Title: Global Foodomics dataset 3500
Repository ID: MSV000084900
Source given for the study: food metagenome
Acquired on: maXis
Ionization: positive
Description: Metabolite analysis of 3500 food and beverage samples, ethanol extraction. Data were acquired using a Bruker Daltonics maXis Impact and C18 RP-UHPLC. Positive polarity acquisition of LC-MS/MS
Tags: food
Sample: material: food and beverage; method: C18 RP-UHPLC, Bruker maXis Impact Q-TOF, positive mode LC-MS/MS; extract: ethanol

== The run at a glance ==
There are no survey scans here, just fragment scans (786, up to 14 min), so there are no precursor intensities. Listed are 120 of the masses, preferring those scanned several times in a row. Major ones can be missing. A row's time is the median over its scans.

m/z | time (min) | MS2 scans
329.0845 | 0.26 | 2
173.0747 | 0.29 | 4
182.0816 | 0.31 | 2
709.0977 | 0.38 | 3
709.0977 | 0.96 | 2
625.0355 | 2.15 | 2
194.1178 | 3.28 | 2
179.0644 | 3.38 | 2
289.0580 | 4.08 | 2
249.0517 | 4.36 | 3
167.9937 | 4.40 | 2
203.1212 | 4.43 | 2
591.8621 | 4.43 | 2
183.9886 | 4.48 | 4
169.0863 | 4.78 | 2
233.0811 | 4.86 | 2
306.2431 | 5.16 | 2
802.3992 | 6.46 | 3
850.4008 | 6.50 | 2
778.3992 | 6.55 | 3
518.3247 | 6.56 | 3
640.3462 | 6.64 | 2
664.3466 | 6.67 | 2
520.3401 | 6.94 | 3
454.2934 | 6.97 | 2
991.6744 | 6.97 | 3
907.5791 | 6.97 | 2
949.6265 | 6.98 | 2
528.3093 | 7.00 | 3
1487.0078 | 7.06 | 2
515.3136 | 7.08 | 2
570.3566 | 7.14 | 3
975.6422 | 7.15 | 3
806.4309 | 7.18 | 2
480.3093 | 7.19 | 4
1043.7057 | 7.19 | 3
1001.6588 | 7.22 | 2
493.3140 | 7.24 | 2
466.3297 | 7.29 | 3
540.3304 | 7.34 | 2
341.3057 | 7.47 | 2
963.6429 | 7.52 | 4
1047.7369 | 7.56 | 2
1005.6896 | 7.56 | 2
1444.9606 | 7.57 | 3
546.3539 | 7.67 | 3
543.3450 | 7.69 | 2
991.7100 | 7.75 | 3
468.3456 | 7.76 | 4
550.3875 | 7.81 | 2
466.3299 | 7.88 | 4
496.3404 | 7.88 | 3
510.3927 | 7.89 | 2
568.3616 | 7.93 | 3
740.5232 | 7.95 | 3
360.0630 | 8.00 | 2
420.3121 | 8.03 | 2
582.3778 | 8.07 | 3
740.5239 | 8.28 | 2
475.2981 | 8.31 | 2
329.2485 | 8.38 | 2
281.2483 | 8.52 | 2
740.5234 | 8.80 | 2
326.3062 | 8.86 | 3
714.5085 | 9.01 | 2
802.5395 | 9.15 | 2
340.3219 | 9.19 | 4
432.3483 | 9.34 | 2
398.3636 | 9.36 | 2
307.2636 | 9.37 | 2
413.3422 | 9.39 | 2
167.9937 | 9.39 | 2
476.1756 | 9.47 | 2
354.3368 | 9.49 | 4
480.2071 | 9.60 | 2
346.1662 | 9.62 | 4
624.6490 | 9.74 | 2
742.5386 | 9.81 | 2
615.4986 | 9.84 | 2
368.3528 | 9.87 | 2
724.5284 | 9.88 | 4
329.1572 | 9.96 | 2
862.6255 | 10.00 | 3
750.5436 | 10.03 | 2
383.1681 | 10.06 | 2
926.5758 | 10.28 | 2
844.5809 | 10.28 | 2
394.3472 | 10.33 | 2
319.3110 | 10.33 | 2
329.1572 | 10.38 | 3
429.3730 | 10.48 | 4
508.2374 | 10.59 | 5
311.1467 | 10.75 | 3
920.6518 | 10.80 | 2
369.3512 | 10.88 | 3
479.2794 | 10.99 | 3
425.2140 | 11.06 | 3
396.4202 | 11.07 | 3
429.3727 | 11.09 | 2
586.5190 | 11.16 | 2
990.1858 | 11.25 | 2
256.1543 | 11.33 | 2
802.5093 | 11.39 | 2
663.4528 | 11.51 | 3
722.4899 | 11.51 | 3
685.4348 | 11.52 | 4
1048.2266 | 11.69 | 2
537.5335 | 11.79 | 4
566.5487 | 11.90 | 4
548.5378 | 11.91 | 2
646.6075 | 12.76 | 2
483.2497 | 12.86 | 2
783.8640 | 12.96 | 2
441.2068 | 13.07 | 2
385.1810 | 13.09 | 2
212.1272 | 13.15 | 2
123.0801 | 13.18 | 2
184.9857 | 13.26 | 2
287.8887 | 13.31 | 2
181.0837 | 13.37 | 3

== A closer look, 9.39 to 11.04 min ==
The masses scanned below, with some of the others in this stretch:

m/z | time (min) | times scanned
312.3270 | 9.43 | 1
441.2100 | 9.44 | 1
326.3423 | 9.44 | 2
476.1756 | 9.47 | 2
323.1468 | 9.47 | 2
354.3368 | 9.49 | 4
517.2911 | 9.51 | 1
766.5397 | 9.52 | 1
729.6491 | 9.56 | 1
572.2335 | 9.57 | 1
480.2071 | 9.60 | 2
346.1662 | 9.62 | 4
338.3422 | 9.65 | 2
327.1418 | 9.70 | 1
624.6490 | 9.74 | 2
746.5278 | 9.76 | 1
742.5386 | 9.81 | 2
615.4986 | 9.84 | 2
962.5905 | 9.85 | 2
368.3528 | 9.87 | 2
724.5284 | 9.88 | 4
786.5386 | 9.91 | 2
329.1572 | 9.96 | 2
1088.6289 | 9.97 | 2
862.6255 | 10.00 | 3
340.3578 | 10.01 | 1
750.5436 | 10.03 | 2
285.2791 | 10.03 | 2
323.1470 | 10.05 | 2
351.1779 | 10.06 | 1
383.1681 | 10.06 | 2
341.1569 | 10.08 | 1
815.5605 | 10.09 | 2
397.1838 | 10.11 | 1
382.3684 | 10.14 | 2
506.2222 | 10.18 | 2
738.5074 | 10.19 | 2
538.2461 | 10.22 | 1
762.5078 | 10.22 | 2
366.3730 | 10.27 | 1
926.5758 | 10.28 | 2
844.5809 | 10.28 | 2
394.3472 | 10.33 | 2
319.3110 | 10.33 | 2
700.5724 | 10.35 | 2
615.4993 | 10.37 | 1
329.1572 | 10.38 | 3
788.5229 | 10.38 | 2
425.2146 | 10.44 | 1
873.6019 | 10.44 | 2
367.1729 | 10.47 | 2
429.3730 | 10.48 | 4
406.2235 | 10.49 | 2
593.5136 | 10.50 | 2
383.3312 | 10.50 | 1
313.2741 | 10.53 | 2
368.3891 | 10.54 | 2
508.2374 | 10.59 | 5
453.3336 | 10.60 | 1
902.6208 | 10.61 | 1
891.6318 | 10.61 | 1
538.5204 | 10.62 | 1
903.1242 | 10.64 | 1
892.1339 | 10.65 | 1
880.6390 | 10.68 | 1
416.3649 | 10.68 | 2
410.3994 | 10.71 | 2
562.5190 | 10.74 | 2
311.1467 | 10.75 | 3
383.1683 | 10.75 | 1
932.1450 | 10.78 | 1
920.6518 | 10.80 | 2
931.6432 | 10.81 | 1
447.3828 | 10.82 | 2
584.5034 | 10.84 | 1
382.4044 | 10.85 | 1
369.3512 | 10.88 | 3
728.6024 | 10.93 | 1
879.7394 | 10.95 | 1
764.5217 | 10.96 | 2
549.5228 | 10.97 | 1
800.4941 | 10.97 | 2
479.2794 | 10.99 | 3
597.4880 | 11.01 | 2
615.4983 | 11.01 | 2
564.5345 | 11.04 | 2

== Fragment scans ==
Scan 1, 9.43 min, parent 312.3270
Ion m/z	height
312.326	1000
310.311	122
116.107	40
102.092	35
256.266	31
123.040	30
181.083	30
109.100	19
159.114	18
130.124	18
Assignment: Ion formula probably C20H42NO+.

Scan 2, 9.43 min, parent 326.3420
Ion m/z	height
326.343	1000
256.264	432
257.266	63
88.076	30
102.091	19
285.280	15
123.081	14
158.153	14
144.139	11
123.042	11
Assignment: Ion C21H44NO+, likely [M+H]+ of C21H43NO; structure open. This scan alone may not settle the call.
Candidates for C21H43NO [M+H]+, with the chance of each:
  0.07 amylamine-C16:0, CCCCCCCCCCCCCCCC(=O)NCCCCC
  0.03 CCCCCCCCCCCCCCCC(=O)NCC(C)CC (in silico)
  0.90 something else
Fragment ions:
  88.076 C4H10NO+
  102.091 C5H12NO+
  256.264 C16H34NO+ (C5H10 lost)
  326.343 precursor

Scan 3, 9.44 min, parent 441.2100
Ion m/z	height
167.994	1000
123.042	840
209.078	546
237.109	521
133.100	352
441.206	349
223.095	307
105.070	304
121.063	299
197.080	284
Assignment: Ion C20H34NaO9+, likely [M+Na]+ of C20H34O9; structure open. This scan alone may not settle the call.
Fragment ions:
  105.070 C8H9+
  121.063 C6H10NaO+
  197.080 C8H14NaO4+
  209.078 C9H14NaO4+
  237.109 C11H18NaO4+
  441.206 precursor

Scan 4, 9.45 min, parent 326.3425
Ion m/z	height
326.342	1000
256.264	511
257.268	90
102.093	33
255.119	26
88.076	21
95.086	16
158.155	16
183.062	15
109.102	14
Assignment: Ion C21H44NO+, likely [M+H]+ of C21H43NO; structure open. Class: Fatty Acyls.
Candidates for C21H43NO [M+H]+, with the chance of each:
  0.16 amylamine-C16:0, CCCCCCCCCCCCCCCC(=O)NCCCCC
  0.10 N-(3-methylbutyl)hexadecanamide, CCCCCCCCCCCCCCCC(=O)NCCC(C)C
  0.06 CCCCCCCCCCCCCCCC(=O)NCC(C)CC (in silico)
  0.68 something else
Fragment ions:
  88.076 C4H10NO+
  256.264 C16H34NO+ (C5H10 lost)
  326.342 precursor

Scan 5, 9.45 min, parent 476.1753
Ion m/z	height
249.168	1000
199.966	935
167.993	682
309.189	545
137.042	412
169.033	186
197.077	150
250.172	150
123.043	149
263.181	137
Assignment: No formula scored well. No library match.

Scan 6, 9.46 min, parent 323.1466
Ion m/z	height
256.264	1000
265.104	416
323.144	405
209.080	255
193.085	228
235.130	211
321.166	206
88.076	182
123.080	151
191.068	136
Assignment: Ion formula probably C15H24NaO6+. This spectrum alone may not be enough to confirm it.

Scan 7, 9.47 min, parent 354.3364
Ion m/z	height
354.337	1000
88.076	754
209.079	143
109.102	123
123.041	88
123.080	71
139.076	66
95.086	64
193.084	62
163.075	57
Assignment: Ion C22H44NO2+, likely [M+H]+ of C22H43NO2; structure open.
Fragment ions:
  88.076 C4H10NO+
  95.086 C7H11+
  109.102 C8H13+
  123.080 C8H11O+
  139.076 C8H11O2+
  354.337 precursor

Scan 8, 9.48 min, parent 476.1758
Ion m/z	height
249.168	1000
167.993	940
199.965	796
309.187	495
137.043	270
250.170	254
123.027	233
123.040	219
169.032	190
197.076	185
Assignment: No formula scored well. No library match.

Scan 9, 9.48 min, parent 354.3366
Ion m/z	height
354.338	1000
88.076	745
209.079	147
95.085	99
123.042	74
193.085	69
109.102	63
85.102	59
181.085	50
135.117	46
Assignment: Ion C22H44NO2+, likely [M+H]+ of C22H43NO2; structure open.
Fragment ions:
  88.076 C4H10NO+
  109.102 C8H13+
  135.117 C10H15+
  354.338 precursor

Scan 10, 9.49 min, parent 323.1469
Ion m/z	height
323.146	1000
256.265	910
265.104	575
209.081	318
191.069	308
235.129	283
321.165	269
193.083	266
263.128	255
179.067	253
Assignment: Ion formula probably C15H24NaO6+.
Fragment ions:
  179.067 C8H12NaO3+
  191.069 C9H12NaO3+
  209.081 C11H13O4+
  263.128 C15H19O4+
  265.104 C12H18NaO5+ (C3H6O lost)
  323.146 precursor

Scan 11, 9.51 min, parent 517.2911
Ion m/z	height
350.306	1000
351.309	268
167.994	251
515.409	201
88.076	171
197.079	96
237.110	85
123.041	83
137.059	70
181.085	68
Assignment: Fragments with one fitting formula: 88.076 C4H10NO+. No formula scored well. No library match.

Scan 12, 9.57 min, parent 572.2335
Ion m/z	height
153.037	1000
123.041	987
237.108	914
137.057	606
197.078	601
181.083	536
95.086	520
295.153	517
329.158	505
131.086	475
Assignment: Fragments with one fitting formula: 131.086 C10H11+, 95.086 C7H11+. No formula scored well. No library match.

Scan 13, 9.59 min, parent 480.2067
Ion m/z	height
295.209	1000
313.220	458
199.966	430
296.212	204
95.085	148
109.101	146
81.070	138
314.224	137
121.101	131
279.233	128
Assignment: Fragments with one fitting formula: 121.101 C9H13+, 109.101 C8H13+, 95.085 C7H11+, 81.070 C6H9+. No formula scored well. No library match.

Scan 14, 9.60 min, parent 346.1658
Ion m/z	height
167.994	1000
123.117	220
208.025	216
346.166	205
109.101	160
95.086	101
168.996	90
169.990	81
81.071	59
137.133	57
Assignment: Ion formula probably C19H24NO5+. This spectrum alone may not be enough to confirm it.
Fragment ions:
  81.071 C6H9+
  95.086 C7H11+
  109.101 C8H13+
  123.117 C9H15+
  137.133 C10H17+
  346.166 precursor

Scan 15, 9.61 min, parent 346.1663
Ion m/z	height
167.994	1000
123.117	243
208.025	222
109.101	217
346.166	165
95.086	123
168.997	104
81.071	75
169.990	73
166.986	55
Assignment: Ion formula probably C19H24NO5+. This spectrum alone may not be enough to confirm it.
Fragment ions:
  81.071 C6H9+
  95.086 C7H11+
  109.101 C8H13+
  123.117 C9H15+
  208.025 C9H6NO5+
  346.166 precursor

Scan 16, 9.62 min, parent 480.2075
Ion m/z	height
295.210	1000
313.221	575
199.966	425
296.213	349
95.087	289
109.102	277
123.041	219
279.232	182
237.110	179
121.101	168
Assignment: Fragments with one fitting formula: 121.101 C9H13+, 109.102 C8H13+. No formula scored well. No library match.

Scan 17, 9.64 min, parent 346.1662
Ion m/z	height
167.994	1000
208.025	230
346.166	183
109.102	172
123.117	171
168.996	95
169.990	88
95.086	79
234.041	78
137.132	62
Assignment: Ion formula probably C19H24NO5+. This spectrum alone may not be enough to confirm it.
Fragment ions:
  95.086 C7H11+
  109.102 C8H13+
  123.117 C9H15+
  137.132 C10H17+
  208.025 C9H6NO5+
  234.041 C11H8NO5+
  346.166 precursor

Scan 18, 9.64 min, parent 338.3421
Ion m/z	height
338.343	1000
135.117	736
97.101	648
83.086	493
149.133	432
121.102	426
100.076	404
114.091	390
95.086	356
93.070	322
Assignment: Ion C22H44NO+, likely [M+H]+ of C22H43NO; structure open. Class: Fatty Acyls.
Fragment ions:
  83.086 C6H11+
  93.070 C7H9+
  95.086 C7H11+
  97.101 C7H13+
  100.076 C5H10NO+
  114.091 C6H12NO+
  121.102 C9H13+
  135.117 C10H15+
  149.133 C11H17+
  338.343 precursor

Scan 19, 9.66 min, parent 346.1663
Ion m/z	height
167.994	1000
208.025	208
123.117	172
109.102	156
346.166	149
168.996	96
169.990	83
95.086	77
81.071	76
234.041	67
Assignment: Ion formula probably C19H24NO5+. This spectrum alone may not be enough to confirm it.
Fragment ions:
  81.071 C6H9+
  95.086 C7H11+
  109.102 C8H13+
  123.117 C9H15+
  346.166 precursor

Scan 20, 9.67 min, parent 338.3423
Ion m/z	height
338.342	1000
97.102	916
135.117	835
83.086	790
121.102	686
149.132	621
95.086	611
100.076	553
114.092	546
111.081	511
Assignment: Ion C22H44NO+, likely [M+H]+ of C22H43NO; structure open. Class: Fatty Acyls.
Fragment ions:
  83.086 C6H11+
  95.086 C7H11+
  97.102 C7H13+
  100.076 C5H10NO+
  111.081 C7H11O+
  114.092 C6H12NO+
  121.102 C9H13+
  135.117 C10H15+
  149.132 C11H17+
  338.342 precursor

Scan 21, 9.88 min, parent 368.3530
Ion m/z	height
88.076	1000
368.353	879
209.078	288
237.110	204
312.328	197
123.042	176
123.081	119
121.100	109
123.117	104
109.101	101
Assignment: Fragments with one fitting formula: 123.117 C9H15+, 123.081 C8H11O+, 109.101 C8H13+, 88.076 C4H10NO+. Formula candidates: C23H46NO2+ 0.47. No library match.

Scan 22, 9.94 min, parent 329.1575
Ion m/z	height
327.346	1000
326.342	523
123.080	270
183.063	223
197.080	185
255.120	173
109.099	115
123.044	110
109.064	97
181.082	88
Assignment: Ion formula probably C14H26NaO7+. Another ion of the same compound would help confirm this. Much of the strong signal is not assigned to this ion.

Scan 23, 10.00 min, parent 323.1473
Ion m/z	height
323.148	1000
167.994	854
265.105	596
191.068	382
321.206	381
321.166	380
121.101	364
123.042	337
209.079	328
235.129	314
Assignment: Ion C15H24NaO6+, likely [M+Na]+ of C15H24O6; structure open. This scan alone may not settle the call.
Fragment ions:
  121.101 C9H13+
  191.068 C9H12NaO3+
  209.079 C9H14NaO4+
  265.105 C12H18NaO5+ (C3H6O lost)
  323.148 precursor

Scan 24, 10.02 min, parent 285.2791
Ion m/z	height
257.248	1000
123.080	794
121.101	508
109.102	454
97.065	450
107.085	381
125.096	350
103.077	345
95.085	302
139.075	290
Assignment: Composition C18H37O2+; not identified further.

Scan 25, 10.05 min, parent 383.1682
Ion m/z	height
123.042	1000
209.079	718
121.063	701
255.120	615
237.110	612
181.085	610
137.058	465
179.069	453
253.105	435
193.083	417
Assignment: Ion C17H28NaO8+, likely [M+Na]+ of C17H28O8; structure open.
Fragment ions:
  121.063 C6H10NaO+
  137.058 C6H10NaO2+
  181.085 C8H14NaO3+
  193.083 C9H14NaO3+
  209.079 C9H14NaO4+
  237.110 C11H18NaO4+
  253.105 C11H18NaO5+
  255.120 C11H20NaO5+

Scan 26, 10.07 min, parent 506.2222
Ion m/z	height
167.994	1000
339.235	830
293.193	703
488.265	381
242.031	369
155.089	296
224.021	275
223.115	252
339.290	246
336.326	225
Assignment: No formula scored well. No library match.

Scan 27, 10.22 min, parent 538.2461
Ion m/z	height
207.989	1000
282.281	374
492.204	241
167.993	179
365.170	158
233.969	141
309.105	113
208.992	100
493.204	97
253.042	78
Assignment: Losses from the precursor: C2H6O to 492.204. No formula scored well. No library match.

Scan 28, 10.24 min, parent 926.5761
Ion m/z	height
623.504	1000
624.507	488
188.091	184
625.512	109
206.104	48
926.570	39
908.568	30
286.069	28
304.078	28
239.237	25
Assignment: Tentatively CCC=CCC=CCC=CCC=CCC=CCC=CCCC(=O)OC(COC(=O)CCCCCCCCCCCCCCC)COP(=O)(O)OCCNCC1(O)OCC(O)C(O)C1O or a related isomer (C49H84NO13P, [M+H]+). Class: Glycerophospholipids.
Fragment ions:
  188.091 C8H14NO4+
  206.104 C8H16NO5+
  926.570 precursor

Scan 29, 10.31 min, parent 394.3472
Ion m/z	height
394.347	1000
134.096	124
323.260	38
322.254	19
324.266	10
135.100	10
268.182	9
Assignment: [M+H]+ of C28H43N, probably DODPA, CC(C)(C)CC(C)(C)c1ccc(Nc2ccc(C(C)(C)CC(C)(C)C)cc2)cc1. Class: Benzene and substituted derivatives.
Candidates for C28H43N [M+H]+, with the chance of each:
  0.71 DODPA, CC(C)(C)CC(C)(C)c1ccc(Nc2ccc(C(C)(C)CC(C)(C)C)cc2)cc1
  0.12 CCCCCC(C)(C)c1ccc(Nc2ccc(C(C)(C)CCCCC)cc2)cc1
  0.04 CCC(C)(C)C(C)(C)c1ccc(Nc2ccc(C(C)(C)C(C)(C)CC)cc2)cc1
  0.13 something else
Fragment ions:
  134.096 C9H12N+
  322.254 C23H32N+ (C5H12 lost)
  323.260 C23H33N+•
  394.347 precursor

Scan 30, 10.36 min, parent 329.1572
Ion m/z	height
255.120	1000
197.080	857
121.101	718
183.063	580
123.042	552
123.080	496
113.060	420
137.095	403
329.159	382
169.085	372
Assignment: Fragments with one fitting formula: 121.101 C9H13+. No formula scored well. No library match.

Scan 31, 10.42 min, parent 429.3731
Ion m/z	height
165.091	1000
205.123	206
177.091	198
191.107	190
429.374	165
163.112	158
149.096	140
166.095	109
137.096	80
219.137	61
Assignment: Ion C29H49O2+, likely [M+H]+ of C29H48O2; structure open. Class: Prenol lipids.
Fragment ions:
  137.096 C9H13O+
  149.096 C10H13O+
  163.112 C11H15O+
  165.091 C10H13O2+
  177.091 C11H13O2+
  191.107 C12H15O2+
  205.123 C13H17O2+
  429.374 precursor

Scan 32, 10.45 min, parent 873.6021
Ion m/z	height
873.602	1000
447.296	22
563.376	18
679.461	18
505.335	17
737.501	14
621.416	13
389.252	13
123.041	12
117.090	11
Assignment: No formula scored well. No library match.

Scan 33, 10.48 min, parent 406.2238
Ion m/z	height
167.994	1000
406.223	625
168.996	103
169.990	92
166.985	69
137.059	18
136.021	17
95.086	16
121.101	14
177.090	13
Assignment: Ion formula probably C23H36NOS2+.
Candidates for C23H35NOS2 [M+H]+, with the chance of each:
  0.15 CCCCCCCCCCCCCCCC(=O)Sc1nc2ccccc2s1 (in silico)
  0.85 something else
Fragment ions:
  167.994 C7H6NS2+
  406.223 precursor

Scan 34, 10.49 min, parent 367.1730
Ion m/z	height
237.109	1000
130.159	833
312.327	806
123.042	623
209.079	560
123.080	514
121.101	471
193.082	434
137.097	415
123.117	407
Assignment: Ion formula probably C17H28NaO7+.
Fragment ions:
  121.101 C9H13+
  123.080 C8H11O+
  123.117 C9H15+
  209.079 C9H14NaO4+
  237.109 C11H18NaO4+

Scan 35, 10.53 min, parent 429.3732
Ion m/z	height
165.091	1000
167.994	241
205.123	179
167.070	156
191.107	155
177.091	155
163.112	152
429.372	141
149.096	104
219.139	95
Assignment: Ion formula probably C29H49O2+.
Fragment ions:
  149.096 C10H13O+
  163.112 C11H15O+
  165.091 C10H13O2+
  177.091 C11H13O2+
  191.107 C12H15O2+
  205.123 C13H17O2+
  219.139 C14H19O2+
  429.372 precursor

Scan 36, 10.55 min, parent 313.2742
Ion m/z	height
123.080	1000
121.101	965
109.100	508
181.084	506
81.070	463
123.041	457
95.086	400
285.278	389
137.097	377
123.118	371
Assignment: Ion C19H37O3+, likely [M+H]+ of C19H36O3; structure open.

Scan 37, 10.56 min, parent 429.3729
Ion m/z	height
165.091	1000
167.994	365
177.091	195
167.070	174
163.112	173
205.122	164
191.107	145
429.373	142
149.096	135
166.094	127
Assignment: Ion formula probably C29H49O2+.
Fragment ions:
  149.096 C10H13O+
  163.112 C11H15O+
  165.091 C10H13O2+
  177.091 C11H13O2+
  191.107 C12H15O2+
  205.122 C13H17O2+
  429.373 precursor

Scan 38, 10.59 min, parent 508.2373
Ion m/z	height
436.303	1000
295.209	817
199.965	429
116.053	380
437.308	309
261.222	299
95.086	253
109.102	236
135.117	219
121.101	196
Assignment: Fragments with one fitting formula: 135.117 C10H15+, 121.101 C9H13+, 95.086 C7H11+. No formula scored well. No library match.

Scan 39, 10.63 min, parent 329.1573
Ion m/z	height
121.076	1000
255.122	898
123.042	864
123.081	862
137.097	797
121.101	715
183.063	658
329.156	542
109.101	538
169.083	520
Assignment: Ion formula probably C14H26NaO7+. Another ion of the same compound would help confirm this.
Fragment ions:
  109.101 C8H13+
  121.101 C9H13+
  123.081 C8H11O+
  137.097 C9H13O+
  169.083 C7H14NaO3+
  183.063 C7H12NaO4+
  255.122 C13H19O5+
  329.156 precursor

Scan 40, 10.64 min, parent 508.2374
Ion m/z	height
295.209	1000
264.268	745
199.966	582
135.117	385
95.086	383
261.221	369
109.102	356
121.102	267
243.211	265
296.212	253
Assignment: Fragments with one fitting formula: 135.117 C10H15+, 121.102 C9H13+, 109.102 C8H13+, 95.086 C7H11+. No formula scored well. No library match.

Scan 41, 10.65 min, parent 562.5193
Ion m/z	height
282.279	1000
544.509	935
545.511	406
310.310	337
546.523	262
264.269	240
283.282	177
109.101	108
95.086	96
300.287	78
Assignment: A weak lead: Cer 36:3;O2, C36H67NO3, [M+H]+.
Fragment ions:
  95.086 C7H11+
  109.101 C8H13+
  264.269 C18H34N+
  282.279 C18H36NO+
  310.310 C20H40NO+
  544.509 C36H66NO2+ (H2O lost)

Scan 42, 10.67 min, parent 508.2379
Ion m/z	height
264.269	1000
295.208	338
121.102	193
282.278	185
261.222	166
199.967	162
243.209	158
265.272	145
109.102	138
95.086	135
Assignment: Fragments with one fitting formula: 109.102 C8H13+, 95.086 C7H11+. No formula scored well. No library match.

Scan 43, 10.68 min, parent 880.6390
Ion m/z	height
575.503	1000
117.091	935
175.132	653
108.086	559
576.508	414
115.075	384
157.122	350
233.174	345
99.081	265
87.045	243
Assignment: Fragments with one fitting formula: 157.122 C9H17O2+, 117.091 C6H13O2+. No formula scored well. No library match.

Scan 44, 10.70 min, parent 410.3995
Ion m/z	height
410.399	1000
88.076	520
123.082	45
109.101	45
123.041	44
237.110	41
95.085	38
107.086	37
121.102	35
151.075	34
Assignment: Formula candidates: C26H52NO2+ 0.60. The first would be C26H51NO2 as [M+H]+. Assuming C26H52NO2+: peaks explained: 123.082 C8H11O+, 121.102 C9H13+, 109.101 C8H13+, 107.086 C8H11+, 95.085 C7H11+, 88.076 C4H10NO+. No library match. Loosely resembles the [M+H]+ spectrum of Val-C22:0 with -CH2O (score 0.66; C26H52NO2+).

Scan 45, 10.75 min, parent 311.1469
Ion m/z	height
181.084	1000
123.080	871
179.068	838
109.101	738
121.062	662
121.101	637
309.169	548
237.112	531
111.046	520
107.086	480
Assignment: Ion formula probably C14H24NaO6+. This scan alone may not settle the call.
Fragment ions:
  107.086 C8H11+
  109.101 C8H13+
  121.062 C6H10NaO+
  121.101 C9H13+
  123.080 C8H11O+
  179.068 C8H12NaO3+
  181.084 C8H14NaO3+
  237.112 C13H17O4+

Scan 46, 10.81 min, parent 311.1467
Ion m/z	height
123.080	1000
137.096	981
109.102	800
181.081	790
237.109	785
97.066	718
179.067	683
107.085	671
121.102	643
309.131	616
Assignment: Ion formula probably C14H24NaO6+. This spectrum alone may not be enough to confirm it.
Fragment ions:
  97.066 C6H9O+
  107.085 C8H11+
  121.102 C9H13+
  123.080 C8H11O+
  137.096 C9H13O+

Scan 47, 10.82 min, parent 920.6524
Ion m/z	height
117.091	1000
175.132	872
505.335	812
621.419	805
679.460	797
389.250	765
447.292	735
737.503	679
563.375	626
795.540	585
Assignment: Fragments with one fitting formula: 117.091 C6H13O2+. No formula scored well. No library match.

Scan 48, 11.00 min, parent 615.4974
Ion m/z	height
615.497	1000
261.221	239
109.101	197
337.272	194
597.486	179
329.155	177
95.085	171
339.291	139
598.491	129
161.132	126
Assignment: Ion C39H67O5+, likely [M+H]+ of C39H66O5; structure open.

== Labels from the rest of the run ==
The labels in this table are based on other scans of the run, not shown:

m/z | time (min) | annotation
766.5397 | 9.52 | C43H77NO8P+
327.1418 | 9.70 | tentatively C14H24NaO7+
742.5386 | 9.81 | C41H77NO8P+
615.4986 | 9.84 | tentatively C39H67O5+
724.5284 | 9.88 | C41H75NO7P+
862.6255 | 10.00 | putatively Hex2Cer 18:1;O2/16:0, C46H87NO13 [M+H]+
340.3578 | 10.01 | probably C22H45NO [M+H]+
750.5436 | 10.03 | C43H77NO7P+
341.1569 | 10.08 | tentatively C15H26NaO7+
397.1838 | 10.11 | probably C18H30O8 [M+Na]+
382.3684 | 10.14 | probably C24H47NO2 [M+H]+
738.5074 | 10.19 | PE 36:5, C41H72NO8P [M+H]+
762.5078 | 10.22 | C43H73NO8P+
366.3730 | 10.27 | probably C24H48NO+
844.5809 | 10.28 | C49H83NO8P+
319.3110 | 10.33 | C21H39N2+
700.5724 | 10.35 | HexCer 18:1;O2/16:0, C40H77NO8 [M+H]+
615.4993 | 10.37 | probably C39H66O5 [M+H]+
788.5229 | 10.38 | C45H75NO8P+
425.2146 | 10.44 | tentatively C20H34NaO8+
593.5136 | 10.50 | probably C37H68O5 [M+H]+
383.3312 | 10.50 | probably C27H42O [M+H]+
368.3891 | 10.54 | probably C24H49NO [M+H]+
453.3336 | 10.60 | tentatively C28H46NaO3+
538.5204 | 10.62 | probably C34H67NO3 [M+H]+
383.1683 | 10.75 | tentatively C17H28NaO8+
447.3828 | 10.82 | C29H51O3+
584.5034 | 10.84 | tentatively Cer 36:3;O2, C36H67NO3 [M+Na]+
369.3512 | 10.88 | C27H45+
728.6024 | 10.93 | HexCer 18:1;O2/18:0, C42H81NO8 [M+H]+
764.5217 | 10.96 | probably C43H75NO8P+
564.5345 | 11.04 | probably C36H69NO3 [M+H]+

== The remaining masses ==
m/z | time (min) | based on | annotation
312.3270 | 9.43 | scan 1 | tentatively C20H42NO+
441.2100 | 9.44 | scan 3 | probably C20H34O9 [M+Na]+
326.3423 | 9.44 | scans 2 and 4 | probably C21H43NO [M+H]+
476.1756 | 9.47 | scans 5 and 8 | unassigned
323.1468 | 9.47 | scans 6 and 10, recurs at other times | tentatively C15H24NaO6+ (perhaps background, or a peak's tail)
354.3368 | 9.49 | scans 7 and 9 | probably C22H43NO2 [M+H]+
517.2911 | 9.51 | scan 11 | unassigned
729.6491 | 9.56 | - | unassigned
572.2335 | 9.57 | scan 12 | unassigned
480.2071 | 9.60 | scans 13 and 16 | unassigned
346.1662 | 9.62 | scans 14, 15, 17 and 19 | tentatively C19H24NO5+
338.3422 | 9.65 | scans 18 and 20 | probably C22H43NO [M+H]+
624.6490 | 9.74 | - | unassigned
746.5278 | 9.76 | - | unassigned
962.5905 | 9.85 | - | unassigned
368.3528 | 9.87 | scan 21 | unassigned
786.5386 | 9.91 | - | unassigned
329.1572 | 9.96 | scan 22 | tentatively C14H26NaO7+ (the spectrum may be mixed)
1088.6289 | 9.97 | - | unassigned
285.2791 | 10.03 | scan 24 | probably C18H37O2+
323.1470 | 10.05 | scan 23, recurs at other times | probably C15H24O6 [M+Na]+ (perhaps background, or a peak's tail)
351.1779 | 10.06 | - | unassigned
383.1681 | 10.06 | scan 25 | probably C17H28O8 [M+Na]+
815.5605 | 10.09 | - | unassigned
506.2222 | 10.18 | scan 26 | unassigned
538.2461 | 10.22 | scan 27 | unassigned
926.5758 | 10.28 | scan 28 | tentatively CCC=CCC=CCC=CCC=CCC=CCC=CCCC(=O)OC(COC(=O)CCCCCCCCCCCCCCC)COP(=O)(O)OCCNCC1(O)OCC(O)C(O)C1O or an isomer, C49H84NO13P [M+H]+
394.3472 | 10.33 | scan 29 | likely DODPA, C28H43N [M+H]+, usually a lab contaminant
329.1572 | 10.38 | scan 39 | tentatively C14H26NaO7+
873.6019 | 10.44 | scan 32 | unassigned
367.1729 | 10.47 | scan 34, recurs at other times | tentatively C17H28NaO7+ (perhaps background, or a peak's tail)
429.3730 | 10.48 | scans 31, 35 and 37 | probably C29H48O2 [M+H]+
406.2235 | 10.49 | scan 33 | tentatively C23H36NOS2+
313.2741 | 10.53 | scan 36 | probably C19H36O3 [M+H]+
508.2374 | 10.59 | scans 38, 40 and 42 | unassigned
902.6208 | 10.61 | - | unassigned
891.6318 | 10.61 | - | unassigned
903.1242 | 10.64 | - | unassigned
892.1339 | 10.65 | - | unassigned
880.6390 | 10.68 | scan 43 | unassigned
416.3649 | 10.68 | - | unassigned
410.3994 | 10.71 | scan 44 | unassigned
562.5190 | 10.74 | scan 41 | tentatively Cer 36:3;O2, C36H67NO3 [M+H]+
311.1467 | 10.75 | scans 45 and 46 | tentatively C14H24NaO6+
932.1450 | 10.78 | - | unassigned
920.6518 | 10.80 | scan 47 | unassigned
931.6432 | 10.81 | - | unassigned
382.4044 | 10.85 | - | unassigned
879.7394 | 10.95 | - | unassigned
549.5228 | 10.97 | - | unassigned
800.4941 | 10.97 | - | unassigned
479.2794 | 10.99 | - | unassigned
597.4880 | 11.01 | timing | probably [M+H-H2O]+ of the molecule that gives 615.4983 (C39H66O5)
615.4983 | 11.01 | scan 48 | probably C39H66O5 [M+H]+

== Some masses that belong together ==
- At 11.01 min, 2 masses probably come from one molecule, C39H66O5: 615.4983 [M+H]+ and 597.4880 [M+H-H2O]+.